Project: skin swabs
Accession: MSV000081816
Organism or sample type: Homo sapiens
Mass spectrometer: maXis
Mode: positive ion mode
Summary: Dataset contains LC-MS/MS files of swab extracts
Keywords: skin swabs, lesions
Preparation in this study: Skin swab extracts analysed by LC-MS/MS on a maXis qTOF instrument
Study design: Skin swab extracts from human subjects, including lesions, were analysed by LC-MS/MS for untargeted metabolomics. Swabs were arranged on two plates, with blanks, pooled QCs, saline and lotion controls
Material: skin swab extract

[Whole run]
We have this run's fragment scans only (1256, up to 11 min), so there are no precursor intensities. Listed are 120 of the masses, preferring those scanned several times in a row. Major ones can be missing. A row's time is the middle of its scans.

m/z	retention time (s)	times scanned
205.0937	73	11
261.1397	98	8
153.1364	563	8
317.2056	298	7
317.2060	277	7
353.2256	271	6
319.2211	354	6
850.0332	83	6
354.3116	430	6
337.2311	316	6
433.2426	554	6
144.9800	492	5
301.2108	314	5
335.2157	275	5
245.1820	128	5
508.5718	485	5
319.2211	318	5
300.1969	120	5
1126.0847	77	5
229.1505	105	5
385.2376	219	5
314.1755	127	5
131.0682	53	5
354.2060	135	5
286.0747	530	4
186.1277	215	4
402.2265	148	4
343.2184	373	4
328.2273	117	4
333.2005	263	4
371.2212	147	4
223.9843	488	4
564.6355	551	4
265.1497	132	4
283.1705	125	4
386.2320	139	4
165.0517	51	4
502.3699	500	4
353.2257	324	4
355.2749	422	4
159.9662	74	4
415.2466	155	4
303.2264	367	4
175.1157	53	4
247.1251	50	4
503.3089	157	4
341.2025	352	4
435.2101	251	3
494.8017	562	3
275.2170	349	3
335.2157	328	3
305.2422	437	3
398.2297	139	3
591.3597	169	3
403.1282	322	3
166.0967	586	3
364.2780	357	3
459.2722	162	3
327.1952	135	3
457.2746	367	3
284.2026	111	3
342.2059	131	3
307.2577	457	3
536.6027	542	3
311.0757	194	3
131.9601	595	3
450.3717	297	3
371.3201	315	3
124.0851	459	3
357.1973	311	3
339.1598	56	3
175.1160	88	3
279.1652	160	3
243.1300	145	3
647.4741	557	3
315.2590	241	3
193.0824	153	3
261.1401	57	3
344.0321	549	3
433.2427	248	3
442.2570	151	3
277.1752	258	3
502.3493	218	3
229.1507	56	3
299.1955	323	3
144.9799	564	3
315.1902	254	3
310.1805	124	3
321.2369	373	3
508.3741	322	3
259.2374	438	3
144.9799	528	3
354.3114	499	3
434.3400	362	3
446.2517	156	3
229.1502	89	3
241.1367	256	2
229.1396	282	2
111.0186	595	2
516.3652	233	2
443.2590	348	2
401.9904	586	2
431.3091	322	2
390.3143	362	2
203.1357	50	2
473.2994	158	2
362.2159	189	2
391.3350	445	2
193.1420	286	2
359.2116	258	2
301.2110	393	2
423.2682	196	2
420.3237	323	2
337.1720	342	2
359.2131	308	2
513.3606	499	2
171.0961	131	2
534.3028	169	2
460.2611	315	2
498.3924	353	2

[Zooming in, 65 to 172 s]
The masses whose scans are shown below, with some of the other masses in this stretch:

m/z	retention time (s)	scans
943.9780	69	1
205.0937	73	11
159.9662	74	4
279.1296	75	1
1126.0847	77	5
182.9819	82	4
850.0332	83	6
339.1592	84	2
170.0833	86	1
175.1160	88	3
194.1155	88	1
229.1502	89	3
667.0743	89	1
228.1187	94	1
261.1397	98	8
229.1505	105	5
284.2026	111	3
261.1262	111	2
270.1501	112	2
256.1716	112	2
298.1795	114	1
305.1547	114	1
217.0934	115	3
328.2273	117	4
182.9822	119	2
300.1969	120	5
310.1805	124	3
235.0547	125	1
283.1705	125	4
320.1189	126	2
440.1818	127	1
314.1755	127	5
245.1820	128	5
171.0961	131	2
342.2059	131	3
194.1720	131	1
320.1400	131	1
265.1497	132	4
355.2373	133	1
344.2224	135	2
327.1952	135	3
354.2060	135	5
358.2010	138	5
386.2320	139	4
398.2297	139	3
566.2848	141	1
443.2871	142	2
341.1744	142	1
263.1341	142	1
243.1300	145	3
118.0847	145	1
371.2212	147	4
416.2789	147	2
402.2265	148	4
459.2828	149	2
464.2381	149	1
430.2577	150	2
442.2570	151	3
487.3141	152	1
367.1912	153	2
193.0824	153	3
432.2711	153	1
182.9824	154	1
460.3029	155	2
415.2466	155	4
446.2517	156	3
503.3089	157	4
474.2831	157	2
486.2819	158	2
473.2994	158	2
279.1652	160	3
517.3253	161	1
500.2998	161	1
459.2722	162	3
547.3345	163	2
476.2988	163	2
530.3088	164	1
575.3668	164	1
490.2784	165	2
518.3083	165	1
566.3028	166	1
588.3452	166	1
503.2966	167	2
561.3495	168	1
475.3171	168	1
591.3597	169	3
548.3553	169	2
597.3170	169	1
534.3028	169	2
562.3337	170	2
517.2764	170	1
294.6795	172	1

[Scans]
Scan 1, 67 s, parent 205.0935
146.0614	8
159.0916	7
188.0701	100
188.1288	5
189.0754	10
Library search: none. Tentative formulas, best first: C9H12F3N2+ 0.27; C9H14N2NaO2+ 0.11.

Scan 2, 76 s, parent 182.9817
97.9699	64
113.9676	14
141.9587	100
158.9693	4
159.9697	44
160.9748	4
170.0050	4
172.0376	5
Likely inorganic or metal-containing ion.

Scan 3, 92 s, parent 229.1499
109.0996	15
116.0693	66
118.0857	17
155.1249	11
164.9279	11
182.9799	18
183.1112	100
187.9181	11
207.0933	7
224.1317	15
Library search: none. No confident formula. Small ions: 118.0857 C5H12NO2+.

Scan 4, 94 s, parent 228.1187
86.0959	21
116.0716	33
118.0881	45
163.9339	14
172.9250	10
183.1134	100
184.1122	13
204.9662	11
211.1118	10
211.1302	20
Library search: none. No confident formula. Small ions: 86.0959 C5H12N+. Commonly read as 86.0959 (leucine or isoleucine immonium), though other structures fit.

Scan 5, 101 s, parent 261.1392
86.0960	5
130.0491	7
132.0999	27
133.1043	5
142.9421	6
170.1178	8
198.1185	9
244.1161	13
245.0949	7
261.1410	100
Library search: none. No confident formula. Small ions: 86.0960 C5H12N+. Commonly read as 86.0960 (leucine or isoleucine immonium), though other structures fit.

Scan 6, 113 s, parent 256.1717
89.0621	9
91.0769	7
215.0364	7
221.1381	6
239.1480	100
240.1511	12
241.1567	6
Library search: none. Tentative formulas, best first: C14H26NOS+ 0.79. If right, neutral C14H25NOS, [M+H]+.

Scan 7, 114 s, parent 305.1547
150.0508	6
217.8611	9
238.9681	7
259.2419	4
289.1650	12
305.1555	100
The ion is C12H26NaO7+. Another ion of the same compound would help confirm this.

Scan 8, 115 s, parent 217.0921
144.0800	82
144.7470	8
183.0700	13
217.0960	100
Tentative composition C10H14N2NaO2+. A better scan would help confirm this.

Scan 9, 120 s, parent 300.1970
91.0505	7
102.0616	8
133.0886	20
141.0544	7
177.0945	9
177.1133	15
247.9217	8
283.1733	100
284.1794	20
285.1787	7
Tentative composition C19H26NO2+.

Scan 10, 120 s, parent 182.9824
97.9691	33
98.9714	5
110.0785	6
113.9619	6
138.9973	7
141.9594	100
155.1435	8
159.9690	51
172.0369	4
Likely inorganic or metal-containing ion.

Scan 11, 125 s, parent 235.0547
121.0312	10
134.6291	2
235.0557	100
Tentative composition C10H12NaO5+. Another ion of the same compound would help confirm this.

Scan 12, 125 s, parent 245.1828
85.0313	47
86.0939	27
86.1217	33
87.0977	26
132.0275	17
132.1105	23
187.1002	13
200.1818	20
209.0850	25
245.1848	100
The ion is C12H25N2O3+. A better scan would help confirm this. Some main peaks are unassigned, so the spectrum may be mixed.

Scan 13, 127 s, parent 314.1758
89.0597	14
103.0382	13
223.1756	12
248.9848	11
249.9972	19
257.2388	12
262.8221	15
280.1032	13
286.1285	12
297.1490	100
Tentative composition C19H24NO3+. Some main peaks are unassigned, so the spectrum may be mixed.

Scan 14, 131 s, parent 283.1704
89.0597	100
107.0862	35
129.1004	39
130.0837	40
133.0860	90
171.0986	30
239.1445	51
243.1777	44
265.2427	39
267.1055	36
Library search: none. No confident formula. Small ions: 107.0862 C8H11+, 89.0597 C4H9O2+. Commonly read as 89.0597 (polyethylene glycol unit), though other structures fit.

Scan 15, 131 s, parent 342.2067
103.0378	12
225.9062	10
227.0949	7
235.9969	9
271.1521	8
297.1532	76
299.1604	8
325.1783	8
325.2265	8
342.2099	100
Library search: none. Tentative formulas, best first: C18H32NO3S+ 0.11. Precursor loses NH3 to 325.1783. Small ions: 103.0378 C4H7O3+.

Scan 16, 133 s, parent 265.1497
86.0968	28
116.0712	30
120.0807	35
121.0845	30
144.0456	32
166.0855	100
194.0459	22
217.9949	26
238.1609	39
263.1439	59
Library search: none. No confident formula. Small ions: 121.0845 C5H13O3+, 116.0712 C5H10NO2+, 86.0968 C5H12N+. Commonly read as 86.0968 (leucine or isoleucine immonium), though other structures fit.

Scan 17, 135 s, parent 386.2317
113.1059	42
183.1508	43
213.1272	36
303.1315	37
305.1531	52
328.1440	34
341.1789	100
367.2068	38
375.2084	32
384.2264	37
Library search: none. No confident formula. Precursor loses C8H13NO5 to 183.1508. Small ions: 113.1059 C6H13N2+.

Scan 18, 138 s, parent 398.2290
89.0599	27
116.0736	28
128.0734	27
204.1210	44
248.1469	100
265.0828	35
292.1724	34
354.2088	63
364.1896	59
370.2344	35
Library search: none. No confident formula. Precursor loses CO to 370.2344. Small ions: 89.0599 C4H9O2+. Commonly read as 89.0599 (polyethylene glycol unit), though other structures fit.

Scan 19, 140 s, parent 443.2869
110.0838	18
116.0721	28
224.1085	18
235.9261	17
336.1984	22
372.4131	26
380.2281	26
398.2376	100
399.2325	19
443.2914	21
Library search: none. No confident formula. Small ions: 116.0721 C5H10NO2+.

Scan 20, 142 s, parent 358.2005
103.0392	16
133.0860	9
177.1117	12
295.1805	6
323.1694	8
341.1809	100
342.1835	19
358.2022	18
Tentative composition C21H28NO4+. A better scan would help confirm this. Some main peaks are unassigned, so the spectrum may be mixed.

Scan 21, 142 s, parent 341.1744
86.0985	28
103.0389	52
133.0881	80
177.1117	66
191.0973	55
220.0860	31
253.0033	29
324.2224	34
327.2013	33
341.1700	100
Tentative composition C21H25O4+. Another ion of the same compound would help confirm this.

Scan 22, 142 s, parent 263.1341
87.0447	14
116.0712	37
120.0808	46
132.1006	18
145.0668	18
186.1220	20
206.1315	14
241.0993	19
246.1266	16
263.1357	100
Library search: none. No confident formula. Small ions: 116.0712 C5H10NO2+, 87.0447 C4H7O2+.

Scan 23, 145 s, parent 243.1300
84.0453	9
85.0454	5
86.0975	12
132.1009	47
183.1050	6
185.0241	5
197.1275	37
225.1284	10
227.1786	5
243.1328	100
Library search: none. No confident formula. Small ions: 86.0975 C5H12N+, 84.0453 C4H6NO+. Commonly read as 86.0975 (leucine or isoleucine immonium), 84.0453 (glutamate or glutamine fragment), though other structures fit.

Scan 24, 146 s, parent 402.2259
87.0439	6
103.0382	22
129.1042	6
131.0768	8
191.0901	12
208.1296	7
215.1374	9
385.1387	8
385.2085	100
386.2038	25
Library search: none. No confident formula. Small ions: 103.0382 C4H7O3+, 87.0439 C4H7O2+.

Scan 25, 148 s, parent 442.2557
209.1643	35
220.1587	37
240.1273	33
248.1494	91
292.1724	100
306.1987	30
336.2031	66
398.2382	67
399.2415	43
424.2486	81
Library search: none. Tentative formulas, best first: C19H41NO8P+ 0.68; C21H36N3O7+ 0.30. If right, neutral C19H40NO8P, [M+H]+. Under C19H41NO8P+: peaks explained: 424.2486 C19H39NO7P+, 248.1494 C11H22NO5+. Precursor loses H2O to 424.2486.

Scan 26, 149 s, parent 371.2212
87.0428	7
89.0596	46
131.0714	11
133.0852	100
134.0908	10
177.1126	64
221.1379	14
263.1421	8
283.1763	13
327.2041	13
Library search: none. No confident formula. Small ions: 89.0596 C4H9O2+, 87.0428 C4H7O2+. Commonly read as 89.0596 (polyethylene glycol unit), though other structures fit.

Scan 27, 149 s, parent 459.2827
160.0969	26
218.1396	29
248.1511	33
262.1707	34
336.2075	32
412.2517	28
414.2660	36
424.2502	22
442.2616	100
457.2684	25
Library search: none. Tentative formulas, best first: C26H39N2O5+ 0.09.

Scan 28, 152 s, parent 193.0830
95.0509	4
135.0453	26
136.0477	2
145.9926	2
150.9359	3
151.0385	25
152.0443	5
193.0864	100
Tentative composition C11H13O3+.
Peaks: 193.0864 C11H13O3+ precursor; 151.0385 C8H7O3+ (loss of C3H6); 135.0453 C8H7O2+ (loss of C3H6O); 95.0509 C6H7O+ (loss of C5H6O2)

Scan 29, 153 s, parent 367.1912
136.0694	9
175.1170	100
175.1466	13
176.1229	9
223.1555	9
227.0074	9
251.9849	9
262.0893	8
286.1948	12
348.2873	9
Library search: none. No confident formula.

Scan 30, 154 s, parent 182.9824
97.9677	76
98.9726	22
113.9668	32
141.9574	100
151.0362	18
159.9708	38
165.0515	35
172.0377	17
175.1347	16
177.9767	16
Likely inorganic or metal-containing ion.

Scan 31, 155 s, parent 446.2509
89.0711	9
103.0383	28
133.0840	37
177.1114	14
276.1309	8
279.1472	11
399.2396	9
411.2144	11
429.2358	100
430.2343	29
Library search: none. No confident formula. Precursor loses H2O + NH3 to 411.2144. Small ions: 103.0383 C4H7O3+, 89.0711 C3H9N2O+.

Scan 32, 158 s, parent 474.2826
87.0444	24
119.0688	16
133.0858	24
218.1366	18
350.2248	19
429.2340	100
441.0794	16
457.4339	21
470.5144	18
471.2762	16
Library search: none. No confident formula. Small ions: 119.0688 C5H11O3+, 87.0444 C4H7O2+.

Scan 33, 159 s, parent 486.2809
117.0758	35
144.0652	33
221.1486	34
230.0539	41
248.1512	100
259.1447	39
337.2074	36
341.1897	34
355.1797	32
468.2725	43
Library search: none. No confident formula. Precursor loses H2O to 468.2725.

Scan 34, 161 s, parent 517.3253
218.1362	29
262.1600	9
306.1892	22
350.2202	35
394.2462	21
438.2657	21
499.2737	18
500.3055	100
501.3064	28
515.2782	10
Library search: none. No confident formula.

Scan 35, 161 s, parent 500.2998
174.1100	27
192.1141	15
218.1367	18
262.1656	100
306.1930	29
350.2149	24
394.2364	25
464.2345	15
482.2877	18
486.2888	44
Tentative composition C22H46NO11+. Another ion of the same compound would help confirm this.
Peaks: 486.2888 C21H44NO11+ (loss of CH2); 350.2149 C16H32NO7+ (loss of C6H14O4); 306.1930 C14H28NO6+ (loss of C8H18O5); 262.1656 C12H24NO5+; 218.1367 C10H20NO4+

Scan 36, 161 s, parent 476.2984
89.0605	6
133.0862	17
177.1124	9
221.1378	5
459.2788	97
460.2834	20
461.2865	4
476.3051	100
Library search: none. Tentative formulas, best first: C27H42NO6+ 0.38. Small ions: 89.0605 C4H9O2+.

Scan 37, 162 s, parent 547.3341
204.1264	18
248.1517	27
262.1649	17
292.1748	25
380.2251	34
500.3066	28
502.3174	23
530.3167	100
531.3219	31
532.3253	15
Tentative composition C24H51O13+. A better scan would help confirm this. Some main peaks are unassigned, so the spectrum may be mixed.

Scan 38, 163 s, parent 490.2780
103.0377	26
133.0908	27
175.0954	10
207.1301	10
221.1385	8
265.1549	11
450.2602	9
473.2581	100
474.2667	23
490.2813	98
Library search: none. No confident formula. Small ions: 103.0377 C4H7O3+.

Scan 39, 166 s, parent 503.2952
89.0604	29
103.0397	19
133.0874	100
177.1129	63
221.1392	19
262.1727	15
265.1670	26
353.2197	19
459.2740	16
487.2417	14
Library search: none. Tentative formulas, best first: C24H43N2O9+ 0.08. Small ions: 89.0604 C4H9O2+. Commonly read as 89.0604 (polyethylene glycol unit), though other structures fit.

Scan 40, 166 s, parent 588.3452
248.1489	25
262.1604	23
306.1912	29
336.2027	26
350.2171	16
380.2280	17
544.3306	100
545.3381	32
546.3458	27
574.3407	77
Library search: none. No confident formula. Precursor loses HNCO to 545.3381.

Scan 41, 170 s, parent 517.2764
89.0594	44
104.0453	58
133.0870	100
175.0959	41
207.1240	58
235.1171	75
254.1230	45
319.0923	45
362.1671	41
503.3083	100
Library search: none. No confident formula. Small ions: 89.0594 C4H9O2+. Commonly read as 89.0594 (polyethylene glycol unit), though other structures fit.

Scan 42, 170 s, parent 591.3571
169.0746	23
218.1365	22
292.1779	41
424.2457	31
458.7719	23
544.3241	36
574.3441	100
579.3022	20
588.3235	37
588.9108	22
Tentative composition C26H55O14+. A better scan would help confirm this. Some main peaks are unassigned, so the spectrum may be mixed.

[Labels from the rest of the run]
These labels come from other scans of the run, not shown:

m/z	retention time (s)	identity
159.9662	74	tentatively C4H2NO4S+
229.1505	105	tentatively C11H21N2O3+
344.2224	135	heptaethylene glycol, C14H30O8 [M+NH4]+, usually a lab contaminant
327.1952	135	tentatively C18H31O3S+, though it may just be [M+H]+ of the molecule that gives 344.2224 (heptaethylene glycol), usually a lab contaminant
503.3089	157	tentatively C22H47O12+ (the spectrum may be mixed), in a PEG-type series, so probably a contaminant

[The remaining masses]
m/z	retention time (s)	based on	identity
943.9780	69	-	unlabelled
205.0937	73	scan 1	unlabelled
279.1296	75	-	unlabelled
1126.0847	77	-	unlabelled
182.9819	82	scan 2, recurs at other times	probably an inorganic or metal-containing ion (perhaps background, or a peak's tail)
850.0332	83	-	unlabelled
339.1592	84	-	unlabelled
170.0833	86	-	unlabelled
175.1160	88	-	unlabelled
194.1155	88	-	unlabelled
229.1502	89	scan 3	unlabelled
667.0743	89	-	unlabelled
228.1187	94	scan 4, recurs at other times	unlabelled (perhaps background, or a peak's tail)
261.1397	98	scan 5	unlabelled
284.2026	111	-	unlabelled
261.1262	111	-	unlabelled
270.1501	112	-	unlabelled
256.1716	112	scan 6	unlabelled
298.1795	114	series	probably an ethoxylated polymer, one of a series with steps of C2H4O
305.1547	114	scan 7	probably C12H26NaO7+
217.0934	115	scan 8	tentatively C10H14N2NaO2+
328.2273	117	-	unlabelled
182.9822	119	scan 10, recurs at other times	probably an inorganic or metal-containing ion (perhaps background, or a peak's tail)
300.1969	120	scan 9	tentatively C19H26NO2+
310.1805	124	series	probably an ethoxylated polymer, one of a series with steps of C2H4O
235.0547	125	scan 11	tentatively C10H12NaO5+
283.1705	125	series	probably an ethoxylated polymer, one of a series with steps of C2H4O
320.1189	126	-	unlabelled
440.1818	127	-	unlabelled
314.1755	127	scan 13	tentatively C19H24NO3+ (the spectrum may be mixed)
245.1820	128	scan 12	probably C12H25N2O3+ (the spectrum may be mixed)
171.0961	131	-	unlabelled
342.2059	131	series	probably an ethoxylated polymer, one of a series with steps of C2H4O
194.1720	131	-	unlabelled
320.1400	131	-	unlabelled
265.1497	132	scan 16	unlabelled
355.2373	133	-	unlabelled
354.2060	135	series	probably an ethoxylated polymer, one of a series with steps of C2H4O
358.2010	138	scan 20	tentatively C21H28NO4+ (the spectrum may be mixed)
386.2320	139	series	probably an ethoxylated polymer, one of a series with steps of C2H4O
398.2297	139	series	probably an ethoxylated polymer, one of a series with steps of C2H4O
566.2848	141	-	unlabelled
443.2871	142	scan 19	unlabelled
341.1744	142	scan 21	tentatively C21H25O4+
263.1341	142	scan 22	unlabelled
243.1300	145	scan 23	unlabelled
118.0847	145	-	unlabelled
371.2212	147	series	probably an ethoxylated polymer, one of a series with steps of C2H4O
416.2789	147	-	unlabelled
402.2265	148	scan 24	unlabelled
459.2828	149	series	probably an ethoxylated polymer, one of a series with steps of C2H4O
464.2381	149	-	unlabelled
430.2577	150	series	probably an ethoxylated polymer, one of a series with steps of C2H4O
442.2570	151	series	probably an ethoxylated polymer, one of a series with steps of C2H4O
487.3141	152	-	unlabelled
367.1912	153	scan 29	unlabelled
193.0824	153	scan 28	tentatively C11H13O3+
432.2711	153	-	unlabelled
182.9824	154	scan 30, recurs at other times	probably an inorganic or metal-containing ion (perhaps background, or a peak's tail)
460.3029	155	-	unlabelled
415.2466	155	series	probably an ethoxylated polymer, one of a series with steps of C2H4O
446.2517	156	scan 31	unlabelled
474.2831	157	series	probably an ethoxylated polymer, one of a series with steps of C2H4O
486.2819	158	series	probably an ethoxylated polymer, one of a series with steps of C2H4O
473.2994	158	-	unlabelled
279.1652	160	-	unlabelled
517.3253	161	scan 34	unlabelled
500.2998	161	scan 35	tentatively C22H46NO11+
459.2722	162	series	probably an ethoxylated polymer, one of a series with steps of C2H4O
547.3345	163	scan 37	tentatively C24H51O13+ (the spectrum may be mixed), in a PEG-type series, so probably a contaminant
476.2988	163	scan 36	unlabelled
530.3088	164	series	probably an ethoxylated polymer, one of a series with steps of C2H4O
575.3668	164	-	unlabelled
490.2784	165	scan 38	unlabelled
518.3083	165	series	probably an ethoxylated polymer, one of a series with steps of C2H4O
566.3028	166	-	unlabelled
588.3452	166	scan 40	unlabelled
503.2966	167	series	probably an ethoxylated polymer, one of a series with steps of C2H4O
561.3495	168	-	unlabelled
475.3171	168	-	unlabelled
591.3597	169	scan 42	tentatively C26H55O14+ (the spectrum may be mixed), in a PEG-type series, so probably a contaminant
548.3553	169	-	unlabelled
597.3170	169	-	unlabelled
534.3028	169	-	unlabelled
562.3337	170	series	probably an ethoxylated polymer, one of a series with steps of C2H4O
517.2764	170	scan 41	unlabelled
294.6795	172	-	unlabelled